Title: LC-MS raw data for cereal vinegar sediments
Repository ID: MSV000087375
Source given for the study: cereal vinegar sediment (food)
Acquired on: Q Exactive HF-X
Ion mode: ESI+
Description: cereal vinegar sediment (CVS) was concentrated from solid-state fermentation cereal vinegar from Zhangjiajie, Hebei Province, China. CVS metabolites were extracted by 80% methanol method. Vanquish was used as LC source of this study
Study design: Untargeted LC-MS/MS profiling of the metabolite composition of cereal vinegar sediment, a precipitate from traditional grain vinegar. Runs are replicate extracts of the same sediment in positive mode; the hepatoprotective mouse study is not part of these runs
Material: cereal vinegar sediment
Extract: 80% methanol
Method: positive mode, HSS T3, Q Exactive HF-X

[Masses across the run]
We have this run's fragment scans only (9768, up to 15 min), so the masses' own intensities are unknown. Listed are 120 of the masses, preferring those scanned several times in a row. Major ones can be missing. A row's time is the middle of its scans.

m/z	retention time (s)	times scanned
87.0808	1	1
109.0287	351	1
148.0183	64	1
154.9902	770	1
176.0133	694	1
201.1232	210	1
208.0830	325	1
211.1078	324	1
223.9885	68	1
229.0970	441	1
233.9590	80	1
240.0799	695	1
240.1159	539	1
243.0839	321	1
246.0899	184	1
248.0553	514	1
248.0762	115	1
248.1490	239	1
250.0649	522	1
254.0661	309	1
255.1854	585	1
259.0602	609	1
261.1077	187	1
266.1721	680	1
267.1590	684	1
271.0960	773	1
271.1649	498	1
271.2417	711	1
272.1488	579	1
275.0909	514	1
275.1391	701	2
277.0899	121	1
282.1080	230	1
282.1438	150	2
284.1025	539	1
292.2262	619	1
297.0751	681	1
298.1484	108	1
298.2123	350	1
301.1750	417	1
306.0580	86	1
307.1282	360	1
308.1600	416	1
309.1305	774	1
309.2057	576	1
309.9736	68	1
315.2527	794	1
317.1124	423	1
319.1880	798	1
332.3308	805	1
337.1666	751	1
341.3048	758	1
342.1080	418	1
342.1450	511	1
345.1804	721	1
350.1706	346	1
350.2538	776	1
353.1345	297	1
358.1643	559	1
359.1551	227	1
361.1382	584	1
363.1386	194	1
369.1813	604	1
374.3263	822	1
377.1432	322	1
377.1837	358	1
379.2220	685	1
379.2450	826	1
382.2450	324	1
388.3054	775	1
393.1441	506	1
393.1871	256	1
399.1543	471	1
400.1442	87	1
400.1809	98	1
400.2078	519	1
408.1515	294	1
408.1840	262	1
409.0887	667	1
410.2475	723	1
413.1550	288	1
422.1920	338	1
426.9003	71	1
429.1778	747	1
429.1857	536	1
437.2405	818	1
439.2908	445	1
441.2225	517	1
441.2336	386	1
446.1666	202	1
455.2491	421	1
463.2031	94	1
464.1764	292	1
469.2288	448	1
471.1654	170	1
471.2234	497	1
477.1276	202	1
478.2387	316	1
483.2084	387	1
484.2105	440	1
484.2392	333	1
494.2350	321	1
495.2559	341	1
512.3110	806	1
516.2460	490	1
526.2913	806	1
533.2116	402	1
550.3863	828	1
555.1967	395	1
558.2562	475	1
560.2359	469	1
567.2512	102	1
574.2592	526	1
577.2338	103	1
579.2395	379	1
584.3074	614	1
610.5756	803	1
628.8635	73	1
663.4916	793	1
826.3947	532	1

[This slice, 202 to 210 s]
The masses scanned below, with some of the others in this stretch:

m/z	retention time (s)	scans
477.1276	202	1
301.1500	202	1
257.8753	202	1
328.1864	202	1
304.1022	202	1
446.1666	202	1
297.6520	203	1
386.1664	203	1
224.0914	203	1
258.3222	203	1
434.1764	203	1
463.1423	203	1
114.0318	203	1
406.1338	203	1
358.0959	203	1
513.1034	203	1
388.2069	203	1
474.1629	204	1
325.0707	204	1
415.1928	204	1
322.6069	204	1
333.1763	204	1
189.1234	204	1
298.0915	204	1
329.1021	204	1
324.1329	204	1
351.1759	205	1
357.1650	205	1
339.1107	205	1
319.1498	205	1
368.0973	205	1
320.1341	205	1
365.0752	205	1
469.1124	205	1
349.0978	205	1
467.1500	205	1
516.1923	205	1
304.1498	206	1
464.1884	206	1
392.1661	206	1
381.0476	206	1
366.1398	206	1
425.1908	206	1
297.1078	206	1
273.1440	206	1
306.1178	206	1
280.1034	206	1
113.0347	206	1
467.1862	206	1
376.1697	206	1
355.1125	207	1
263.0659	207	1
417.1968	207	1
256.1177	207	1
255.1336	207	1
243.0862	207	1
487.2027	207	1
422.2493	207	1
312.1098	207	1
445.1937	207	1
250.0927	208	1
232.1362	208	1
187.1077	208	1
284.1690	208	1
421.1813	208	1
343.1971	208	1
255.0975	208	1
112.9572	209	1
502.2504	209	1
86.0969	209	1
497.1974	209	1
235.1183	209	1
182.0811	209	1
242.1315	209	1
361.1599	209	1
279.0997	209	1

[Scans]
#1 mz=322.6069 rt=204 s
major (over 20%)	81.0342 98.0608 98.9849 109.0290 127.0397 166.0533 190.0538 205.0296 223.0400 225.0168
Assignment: Low-mass fragments fit 109.0290 C6H5O2+, 98.0608 C5H8NO+, 81.0342 C5H5O+. No confident formula. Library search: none.

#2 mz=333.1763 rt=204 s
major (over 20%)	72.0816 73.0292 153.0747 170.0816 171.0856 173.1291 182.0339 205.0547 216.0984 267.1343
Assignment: Low-mass fragments fit 173.1291 C8H17N2O2+, 170.0816 C8H12NO3+, 73.0292 C3H5O2+, 72.0816 C4H10N+. Candidate ion formulas, none certain: C13H25N4O6+ 0.23. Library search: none.

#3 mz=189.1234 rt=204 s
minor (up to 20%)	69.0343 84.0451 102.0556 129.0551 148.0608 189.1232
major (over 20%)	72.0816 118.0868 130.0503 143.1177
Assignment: Ion C8H17N2O3+, likely [M+H]+ of C8H16N2O3; structure open. Confidence 0.73.
Peak assignments: 69.0343 C4H5O+ (C4H12N2O2 lost); 72.0816 C4H10N+ (C4H7NO3 lost); 84.0451 C4H6NO+ (C4H11NO2 lost); 102.0556 C4H8NO2+ (C4H9NO lost); 118.0868 C5H12NO2+ (C3H5NO lost); 129.0551 C6H9O3+ (C2H8N2 lost); 130.0503 C5H8NO3+ (C3H9N lost); 143.1177 C7H15N2O+ (CH2O2 lost); 189.1232 C8H17N2O3+ precursor

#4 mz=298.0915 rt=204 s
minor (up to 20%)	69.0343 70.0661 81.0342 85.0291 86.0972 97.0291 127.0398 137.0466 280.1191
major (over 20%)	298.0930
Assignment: Ion formula probably C13H16NO7+. Confidence 0.82.
Peak assignments: 69.0343 C4H5O+; 70.0661 C4H8N+; 81.0342 C5H5O+; 85.0291 C4H5O2+; 86.0972 C5H12N+; 97.0291 C5H5O2+; 127.0398 C6H7O3+ (C7H9NO4 lost); 298.0930 C13H16NO7+ precursor

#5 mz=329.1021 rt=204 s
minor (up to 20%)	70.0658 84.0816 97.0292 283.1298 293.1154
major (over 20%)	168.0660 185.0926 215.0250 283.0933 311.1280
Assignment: Low-mass fragments fit 168.0660 C8H10NO3+, 97.0292 C5H5O2+, 84.0816 C5H10N+, 70.0658 C4H8N+. Often a marker: 70.0658 (proline immonium); isomers are possible. No confident formula. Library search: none.

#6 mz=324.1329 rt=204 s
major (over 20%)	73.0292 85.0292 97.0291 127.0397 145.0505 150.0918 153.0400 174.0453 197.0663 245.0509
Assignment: Low-mass fragments fit 150.0918 C9H12NO+, 145.0505 C6H9O4+, 127.0397 C6H7O3+, 97.0291 C5H5O2+, 85.0292 C4H5O2+, 73.0292 C3H5O2+. No confident formula. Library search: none.

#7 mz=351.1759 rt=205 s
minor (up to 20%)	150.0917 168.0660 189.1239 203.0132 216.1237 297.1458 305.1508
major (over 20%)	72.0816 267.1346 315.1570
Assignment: Ion C14H27N2O8+, likely [M+H]+ of C14H26N2O8; structure open. Confidence 0.97.
Peak assignments: 72.0816 C4H10N+; 150.0917 C9H12NO+; 168.0660 C8H10NO3+; 189.1239 C8H17N2O3+ (C6H10O5 lost); 216.1237 C10H18NO4+ (C4H9NO4 lost); 267.1346 C13H19N2O4+; 297.1458 C14H21N2O5+ (3 H2O lost); 315.1570 C14H23N2O6+ (2 H2O lost)

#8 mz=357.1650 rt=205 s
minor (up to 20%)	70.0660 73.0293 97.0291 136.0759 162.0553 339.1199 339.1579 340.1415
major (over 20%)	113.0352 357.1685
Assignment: Ion formula probably C16H25N2O7+. Confidence 0.72.
Peak assignments: 70.0660 C4H8N+; 73.0293 C3H5O2+; 97.0291 C5H5O2+; 113.0352 C4H5N2O2+; 136.0759 C8H10NO+; 162.0553 C9H8NO2+ (C7H17NO5 lost); 340.1415 C16H22NO7+ (NH3 lost); 357.1685 C16H25N2O7+ precursor

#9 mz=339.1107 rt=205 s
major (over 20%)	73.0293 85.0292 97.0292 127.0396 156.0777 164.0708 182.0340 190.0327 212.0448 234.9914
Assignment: Low-mass fragments fit 156.0777 C6H10N3O2+, 127.0396 C6H7O3+, 97.0292 C5H5O2+, 85.0292 C4H5O2+. No confident formula. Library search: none.

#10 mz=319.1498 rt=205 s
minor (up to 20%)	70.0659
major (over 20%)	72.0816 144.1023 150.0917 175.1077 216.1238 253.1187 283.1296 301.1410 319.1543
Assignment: Ion formula C13H23N2O7+; adduct and structure open. Confidence 0.99. Class: Carboxylic acids and derivatives.
Peak assignments: 70.0659 C4H8N+; 72.0816 C4H10N+; 144.1023 C7H14NO2+ (C6H9NO5 lost); 150.0917 C9H12NO+ (C4H11NO6 lost); 175.1077 C7H15N2O3+ (C6H8O4 lost); 216.1238 C10H18NO4+ (C3H5NO3 lost); 253.1187 C12H17N2O4+; 283.1296 C13H19N2O5+ (2 H2O lost); 301.1410 C13H21N2O6+ (H2O lost); 319.1543 C13H23N2O7+ precursor

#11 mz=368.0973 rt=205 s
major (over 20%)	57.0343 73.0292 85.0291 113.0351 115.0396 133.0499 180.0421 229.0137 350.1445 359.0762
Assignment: Ion formula probably C16H18NO9+. Confidence 0.56.
Peak assignments: 57.0343 C3H5O+; 73.0292 C3H5O2+; 85.0291 C4H5O2+; 115.0396 C5H7O3+; 133.0499 C5H9O4+; 180.0421 C9H8O4+•

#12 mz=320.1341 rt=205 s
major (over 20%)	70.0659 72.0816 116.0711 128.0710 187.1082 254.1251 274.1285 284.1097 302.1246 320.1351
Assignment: Ion formula C13H22NO8+; adduct and structure open. Confidence 0.99. Class: Carboxylic acids and derivatives.
Peak assignments: 70.0659 C4H8N+; 72.0816 C4H10N+; 116.0711 C5H10NO2+; 128.0710 C6H10NO2+ (C7H12O6 lost); 254.1251 C9H20NO7+ (C4H2O lost); 302.1246 C13H20NO7+ (H2O lost); 320.1351 C13H22NO8+ precursor

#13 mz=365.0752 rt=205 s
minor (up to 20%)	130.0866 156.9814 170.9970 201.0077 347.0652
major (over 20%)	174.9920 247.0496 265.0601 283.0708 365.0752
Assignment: Low-mass fragments fit 130.0866 C6H12NO2+. No confident formula. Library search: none.

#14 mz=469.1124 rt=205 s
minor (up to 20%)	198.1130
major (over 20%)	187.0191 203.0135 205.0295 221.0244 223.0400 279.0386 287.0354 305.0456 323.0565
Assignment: Mass differences fit C6H10O4 to 323.0565. No confident formula. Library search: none.

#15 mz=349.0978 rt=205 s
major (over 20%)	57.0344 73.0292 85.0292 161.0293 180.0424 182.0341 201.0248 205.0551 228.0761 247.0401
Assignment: Low-mass fragments fit 85.0292 C4H5O2+, 73.0292 C3H5O2+. No confident formula. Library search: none.

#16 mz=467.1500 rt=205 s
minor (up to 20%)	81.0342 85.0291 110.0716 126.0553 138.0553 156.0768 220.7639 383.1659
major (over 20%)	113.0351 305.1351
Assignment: Low-mass fragments fit 138.0553 C7H8NO2+, 126.0553 C6H8NO2+, 113.0351 C4H5N2O2+, 110.0716 C5H8N3+, 85.0291 C4H5O2+, 81.0342 C5H5O+. No confident formula. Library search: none.

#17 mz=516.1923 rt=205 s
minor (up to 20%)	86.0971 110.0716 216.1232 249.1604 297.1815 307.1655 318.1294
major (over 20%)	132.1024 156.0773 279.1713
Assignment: Low-mass fragments fit 156.0773 C6H10N3O2+, 132.1024 C6H14NO2+, 110.0716 C5H8N3+, 86.0971 C5H12N+. Often a marker: 86.0971 (leucine or isoleucine immonium); isomers are possible. No confident formula. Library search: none.

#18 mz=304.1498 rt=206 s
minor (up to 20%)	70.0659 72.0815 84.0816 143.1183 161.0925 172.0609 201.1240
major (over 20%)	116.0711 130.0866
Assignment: Ion C12H22N3O6+, likely [M+H]+ of C12H21N3O6; structure open. Confidence 0.98.
Peak assignments: 70.0659 C4H8N+; 72.0815 C4H10N+; 84.0816 C5H10N+; 116.0711 C5H10NO2+ (C7H12N2O4 lost); 130.0866 C6H12NO2+ (C6H10N2O4 lost); 143.1183 C7H15N2O+ (C5H7NO5 lost); 161.0925 C6H13N2O3+ (C6H9NO3 lost); 172.0609 C7H10NO4+ (C5H12N2O2 lost); 201.1240 C9H17N2O3+ (C3H5NO3 lost)

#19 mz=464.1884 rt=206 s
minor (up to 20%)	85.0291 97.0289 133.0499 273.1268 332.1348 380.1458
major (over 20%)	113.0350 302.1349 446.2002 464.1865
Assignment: Low-mass fragments fit 133.0499 C5H9O4+, 113.0350 C4H5N2O2+, 97.0289 C5H5O2+, 85.0291 C4H5O2+. Candidate ion formulas, none certain: C19H26N7O7+ 0.13. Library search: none.

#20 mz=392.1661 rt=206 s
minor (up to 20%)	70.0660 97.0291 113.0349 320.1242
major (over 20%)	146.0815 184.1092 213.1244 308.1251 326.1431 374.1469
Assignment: Ion formula probably C15H26N3O9+. This ion alone may not settle the call. Confidence 0.56.
Peak assignments: 70.0660 C4H8N+; 97.0291 C5H5O2+; 113.0349 C4H5N2O2+; 146.0815 C6H12NO3+; 184.1092 C8H14N3O2+; 213.1244 C10H17N2O3+ (C5H9NO6 lost); 308.1251 C14H18N3O5+

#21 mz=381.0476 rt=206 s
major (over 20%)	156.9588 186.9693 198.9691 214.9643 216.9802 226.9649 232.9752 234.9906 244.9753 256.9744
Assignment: Mass differences fit C6H10O4 to 234.9906. No confident formula. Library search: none.

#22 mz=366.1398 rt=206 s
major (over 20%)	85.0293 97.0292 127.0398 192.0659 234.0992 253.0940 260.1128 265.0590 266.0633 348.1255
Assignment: Ion formula probably C14H24NO10+. Confidence 0.68.
Peak assignments: 85.0293 C4H5O2+; 97.0292 C5H5O2+; 127.0398 C6H7O3+; 192.0659 C10H10NO3+; 234.0992 C9H16NO6+ (C5H8O4 lost); 265.0590 C12H11NO6+•

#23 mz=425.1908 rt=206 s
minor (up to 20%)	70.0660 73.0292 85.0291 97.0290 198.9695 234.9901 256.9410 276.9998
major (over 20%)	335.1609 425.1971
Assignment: Low-mass fragments fit 97.0290 C5H5O2+, 85.0291 C4H5O2+, 73.0292 C3H5O2+, 70.0660 C4H8N+. Often a marker: 70.0660 (proline immonium); isomers are possible. No confident formula. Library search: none.

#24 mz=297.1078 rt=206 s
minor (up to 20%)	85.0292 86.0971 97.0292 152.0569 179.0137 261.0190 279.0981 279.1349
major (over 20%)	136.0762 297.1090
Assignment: Formula C13H16N2O6 ([M+H]+), rings plus double bonds: 7. No structure assigned.
Peak assignments: 85.0292 C4H5O2+; 86.0971 C5H12N+; 97.0292 C5H5O2+; 136.0762 C8H10NO+ (C5H7NO5 lost); 152.0569 C4H10NO5+ (C9H7NO lost); 279.0981 C13H15N2O5+ (H2O lost); 297.1090 C13H17N2O6+ precursor

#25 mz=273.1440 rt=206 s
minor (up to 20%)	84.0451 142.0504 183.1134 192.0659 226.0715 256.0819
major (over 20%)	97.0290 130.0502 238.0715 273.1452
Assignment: Ion formula C12H21N2O5+; adduct and structure open. This ion alone may not settle the call. Confidence 0.91.
Peak assignments: 84.0451 C4H6NO+ (C8H15NO4 lost); 97.0290 C5H5O2+ (C7H16N2O3 lost); 130.0502 C5H8NO3+ (C7H13NO2 lost); 142.0504 C6H8NO3+ (C6H13NO2 lost); 183.1134 C9H15N2O2+ (C3H6O3 lost); 192.0659 C10H10NO3+; 273.1452 C12H21N2O5+ precursor

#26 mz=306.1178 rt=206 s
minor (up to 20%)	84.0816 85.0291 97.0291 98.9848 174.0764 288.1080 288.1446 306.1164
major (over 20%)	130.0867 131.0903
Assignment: Ion C12H20NO8+, likely [M+H]+ of C12H19NO8; structure open. Confidence 0.84.
Peak assignments: 84.0816 C5H10N+; 85.0291 C4H5O2+; 97.0291 C5H5O2+; 130.0867 C6H12NO2+ (C6H8O6 lost); 174.0764 C7H12NO4+ (C5H8O4 lost); 288.1080 C12H18NO7+ (H2O lost); 306.1164 C12H20NO8+ precursor

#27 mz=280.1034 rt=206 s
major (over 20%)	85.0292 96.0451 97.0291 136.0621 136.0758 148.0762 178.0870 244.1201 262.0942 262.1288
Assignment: Mass differences fit H2O to 262.0942. Candidate ion formulas, none certain: C11H14N5O4+ 0.55; C11H22NO3S2+ 0.16. Top candidate: [M+H]+ of C11H13N5O4. If C11H14N5O4+: fragment formulas: 262.0942 C11H12N5O3+, 148.0762 C9H10NO+, 136.0758 C8H10NO+, 136.0621 C5H6N5+, 97.0291 C5H5O2+, 96.0451 C5H6NO+, 85.0292 C4H5O2+. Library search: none.

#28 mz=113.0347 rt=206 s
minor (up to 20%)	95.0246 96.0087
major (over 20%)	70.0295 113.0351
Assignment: Likely Uracil, O=c1cc[nH]c(=O)[nH]1 or a close isomer (C4H4N2O2, [M+H]+). Confidence 0.80. Class: Diazines.
Possible structures for C4H4N2O2 [M+H]+ (probability): Uracil, O=c1cc[nH]c(=O)[nH]1 0.40; not listed 0.60
Peak assignments: 70.0295 C3H4NO+ (HNCO lost); 95.0246 C4H3N2O+ (H2O lost); 96.0087 C4H2NO2+ (NH3 lost); 113.0351 C4H5N2O2+ precursor

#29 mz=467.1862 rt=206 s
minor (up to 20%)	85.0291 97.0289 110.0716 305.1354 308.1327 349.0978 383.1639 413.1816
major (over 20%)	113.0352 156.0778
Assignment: Ion formula probably C18H31N2O12+. This ion alone may not settle the call. Confidence 0.59.
Peak assignments: 85.0291 C4H5O2+; 97.0289 C5H5O2+; 113.0352 C4H5N2O2+; 305.1354 C12H21N2O7+ (C6H10O5 lost)

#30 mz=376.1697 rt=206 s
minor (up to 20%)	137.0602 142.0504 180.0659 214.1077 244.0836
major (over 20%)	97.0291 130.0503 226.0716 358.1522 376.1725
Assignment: Low-mass fragments fit 142.0504 C6H8NO3+, 130.0503 C5H8NO3+, 97.0291 C5H5O2+. No confident formula. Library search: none.

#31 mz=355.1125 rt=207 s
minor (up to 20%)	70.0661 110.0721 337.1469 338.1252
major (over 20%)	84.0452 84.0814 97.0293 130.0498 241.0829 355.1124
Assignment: Low-mass fragments fit 110.0721 C5H8N3+, 97.0293 C5H5O2+, 84.0814 C5H10N+, 84.0452 C4H6NO+. Often a marker: 110.0721 (histidine immonium), 84.0814 (lysine or pipecolate immonium), 84.0452 (glutamate or glutamine fragment); isomers are possible. Candidate ion formulas, none certain: C14H16N6NaO4+ 0.08. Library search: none.

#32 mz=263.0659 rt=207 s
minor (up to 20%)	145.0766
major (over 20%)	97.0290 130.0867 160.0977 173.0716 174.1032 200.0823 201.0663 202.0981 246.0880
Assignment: Low-mass fragments fit 145.0766 C9H9N2+, 97.0290 C5H5O2+. No confident formula. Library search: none.

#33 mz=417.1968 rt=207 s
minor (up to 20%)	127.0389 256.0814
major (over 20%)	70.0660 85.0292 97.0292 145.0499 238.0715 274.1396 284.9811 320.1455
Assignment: Low-mass fragments fit 97.0292 C5H5O2+, 85.0292 C4H5O2+. No confident formula. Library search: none.

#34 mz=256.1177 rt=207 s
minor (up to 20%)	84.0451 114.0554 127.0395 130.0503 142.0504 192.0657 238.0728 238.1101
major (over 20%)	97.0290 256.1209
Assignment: Ion formula C12H18NO5+; adduct and structure open. Confidence 0.98.
Peak assignments: 84.0451 C4H6NO+ (C8H12O4 lost); 97.0290 C5H5O2+ (C7H13NO3 lost); 114.0554 C5H8NO2+ (C7H10O3 lost); 127.0395 C6H7O3+ (C6H11NO2 lost); 130.0503 C5H8NO3+ (C7H10O2 lost); 142.0504 C6H8NO3+ (C6H10O2 lost); 192.0657 C10H10NO3+; 256.1209 C12H18NO5+ precursor

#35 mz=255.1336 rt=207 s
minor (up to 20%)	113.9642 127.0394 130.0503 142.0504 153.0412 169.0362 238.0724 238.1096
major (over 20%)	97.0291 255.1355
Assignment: Ion formula C12H19N2O4+; adduct and structure open. Confidence 0.97.
Peak assignments: 97.0291 C5H5O2+ (C7H14N2O2 lost); 127.0394 C6H7O3+ (C6H12N2O lost); 130.0503 C5H8NO3+ (C7H11NO lost); 142.0504 C6H8NO3+ (C6H11NO lost); 255.1355 C12H19N2O4+ precursor

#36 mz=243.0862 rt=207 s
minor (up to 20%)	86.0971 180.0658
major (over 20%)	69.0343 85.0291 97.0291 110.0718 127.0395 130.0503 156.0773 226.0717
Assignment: Mass differences fit C6H10O4 to 97.0291. Low-mass fragments fit 127.0395 C6H7O3+, 110.0718 C5H8N3+, 97.0291 C5H5O2+, 85.0291 C4H5O2+, 69.0343 C4H5O+. Often a marker: 110.0718 (histidine immonium); isomers are possible. No confident formula. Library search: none.

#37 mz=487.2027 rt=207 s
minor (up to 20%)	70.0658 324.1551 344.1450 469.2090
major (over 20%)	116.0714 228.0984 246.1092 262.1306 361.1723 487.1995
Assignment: Low-mass fragments fit 116.0714 C5H10NO2+, 70.0658 C4H8N+. Often a marker: 70.0658 (proline immonium); isomers are possible. Candidate ion formulas, none certain: C20H31N4O10+ 0.12. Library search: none.

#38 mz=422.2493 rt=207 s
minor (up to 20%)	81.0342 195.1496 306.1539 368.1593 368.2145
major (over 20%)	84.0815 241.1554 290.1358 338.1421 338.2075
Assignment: Ion C18H36N3O8+, likely [M+H]+ of C18H35N3O8; structure open.

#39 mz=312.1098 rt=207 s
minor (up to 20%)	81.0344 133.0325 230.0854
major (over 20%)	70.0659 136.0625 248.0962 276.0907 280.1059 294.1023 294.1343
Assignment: Likely metal adduct ion. Confidence 0.51.

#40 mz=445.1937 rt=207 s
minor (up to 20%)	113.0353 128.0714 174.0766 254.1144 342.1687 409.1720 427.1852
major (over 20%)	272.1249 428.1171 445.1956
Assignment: Mass differences fit H2O to 427.1852. Low-mass fragments fit 128.0714 C6H10NO2+, 113.0353 C4H5N2O2+. Candidate ion formulas, none certain: C19H25N8O5+ 0.36. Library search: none.

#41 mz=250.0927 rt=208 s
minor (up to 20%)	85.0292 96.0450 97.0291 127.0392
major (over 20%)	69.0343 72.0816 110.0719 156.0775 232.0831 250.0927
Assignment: Mass differences fit H2O to 232.0831. Low-mass fragments fit 156.0775 C6H10N3O2+, 127.0392 C6H7O3+, 110.0719 C5H8N3+, 97.0291 C5H5O2+, 96.0450 C5H6NO+, 85.0292 C4H5O2+, 69.0343 C4H5O+. Often a marker: 110.0719 (histidine immonium); isomers are possible. Candidate ion formulas, none certain: C10H12N5O3+ 0.18. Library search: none.

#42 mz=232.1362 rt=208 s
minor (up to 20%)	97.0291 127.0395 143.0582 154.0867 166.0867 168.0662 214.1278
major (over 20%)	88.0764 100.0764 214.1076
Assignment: Ion formula C10H19N2O4+; adduct and structure open. The selected precursor is its M+1 isotope peak. Confidence 0.97.

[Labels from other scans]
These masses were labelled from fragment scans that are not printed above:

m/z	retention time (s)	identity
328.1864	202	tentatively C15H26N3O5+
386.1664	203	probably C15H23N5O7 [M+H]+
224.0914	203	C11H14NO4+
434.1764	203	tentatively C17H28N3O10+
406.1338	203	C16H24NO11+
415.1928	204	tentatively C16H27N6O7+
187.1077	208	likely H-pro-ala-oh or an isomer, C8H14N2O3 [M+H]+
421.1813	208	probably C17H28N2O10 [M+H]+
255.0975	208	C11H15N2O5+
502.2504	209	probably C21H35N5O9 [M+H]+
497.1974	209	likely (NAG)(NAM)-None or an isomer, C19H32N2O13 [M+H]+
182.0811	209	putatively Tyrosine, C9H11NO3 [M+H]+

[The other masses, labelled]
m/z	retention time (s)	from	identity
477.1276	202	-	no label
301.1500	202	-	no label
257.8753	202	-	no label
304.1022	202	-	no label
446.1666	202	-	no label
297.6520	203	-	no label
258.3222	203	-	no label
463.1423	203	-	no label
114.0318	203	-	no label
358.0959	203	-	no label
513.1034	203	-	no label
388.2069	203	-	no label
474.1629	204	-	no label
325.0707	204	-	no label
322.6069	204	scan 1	no label
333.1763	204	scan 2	no label
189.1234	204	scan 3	probably C8H16N2O3 [M+H]+
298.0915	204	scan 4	tentatively C13H16NO7+
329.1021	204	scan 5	no label
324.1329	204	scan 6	no label
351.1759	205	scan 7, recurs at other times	probably C14H26N2O8 [M+H]+ (perhaps background, or a peak's tail)
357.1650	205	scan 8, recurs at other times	tentatively C16H25N2O7+ (perhaps background, or a peak's tail)
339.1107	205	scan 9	no label
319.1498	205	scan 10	C13H23N2O7+
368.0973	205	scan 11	tentatively C16H18NO9+
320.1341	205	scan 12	C13H22NO8+
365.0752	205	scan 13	no label
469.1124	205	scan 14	no label
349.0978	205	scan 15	no label
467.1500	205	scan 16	no label
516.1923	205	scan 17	no label
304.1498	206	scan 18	probably C12H21N3O6 [M+H]+
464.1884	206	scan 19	no label
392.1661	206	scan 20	tentatively C15H26N3O9+
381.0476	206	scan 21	no label
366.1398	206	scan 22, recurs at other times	tentatively C14H24NO10+ (perhaps background, or a peak's tail)
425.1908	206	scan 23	no label
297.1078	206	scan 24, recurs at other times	probably C13H16N2O6 [M+H]+ (perhaps background, or a peak's tail)
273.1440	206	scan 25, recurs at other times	probably C12H21N2O5+ (perhaps background, or a peak's tail)
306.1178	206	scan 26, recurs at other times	probably C12H19NO8 [M+H]+ (perhaps background, or a peak's tail)
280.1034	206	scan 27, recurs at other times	no label (perhaps background, or a peak's tail)
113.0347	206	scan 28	likely Uracil or an isomer, C4H4N2O2 [M+H]+
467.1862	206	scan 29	tentatively C18H31N2O12+
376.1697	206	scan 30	no label
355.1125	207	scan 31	no label
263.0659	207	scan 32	no label
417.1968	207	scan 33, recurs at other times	no label (perhaps background, or a peak's tail)
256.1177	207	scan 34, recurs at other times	C12H18NO5+ (perhaps background, or a peak's tail)
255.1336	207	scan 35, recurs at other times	C12H19N2O4+ (perhaps background, or a peak's tail)
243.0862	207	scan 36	no label
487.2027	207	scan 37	no label
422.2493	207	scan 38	probably C18H35N3O8 [M+H]+
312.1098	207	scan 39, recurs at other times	probably a metal adduct ion (perhaps background, or a peak's tail)
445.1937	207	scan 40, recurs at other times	no label (perhaps background, or a peak's tail)
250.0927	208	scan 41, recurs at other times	no label (perhaps background, or a peak's tail)
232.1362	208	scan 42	perhaps an isotope peak of C10H19N2O4+
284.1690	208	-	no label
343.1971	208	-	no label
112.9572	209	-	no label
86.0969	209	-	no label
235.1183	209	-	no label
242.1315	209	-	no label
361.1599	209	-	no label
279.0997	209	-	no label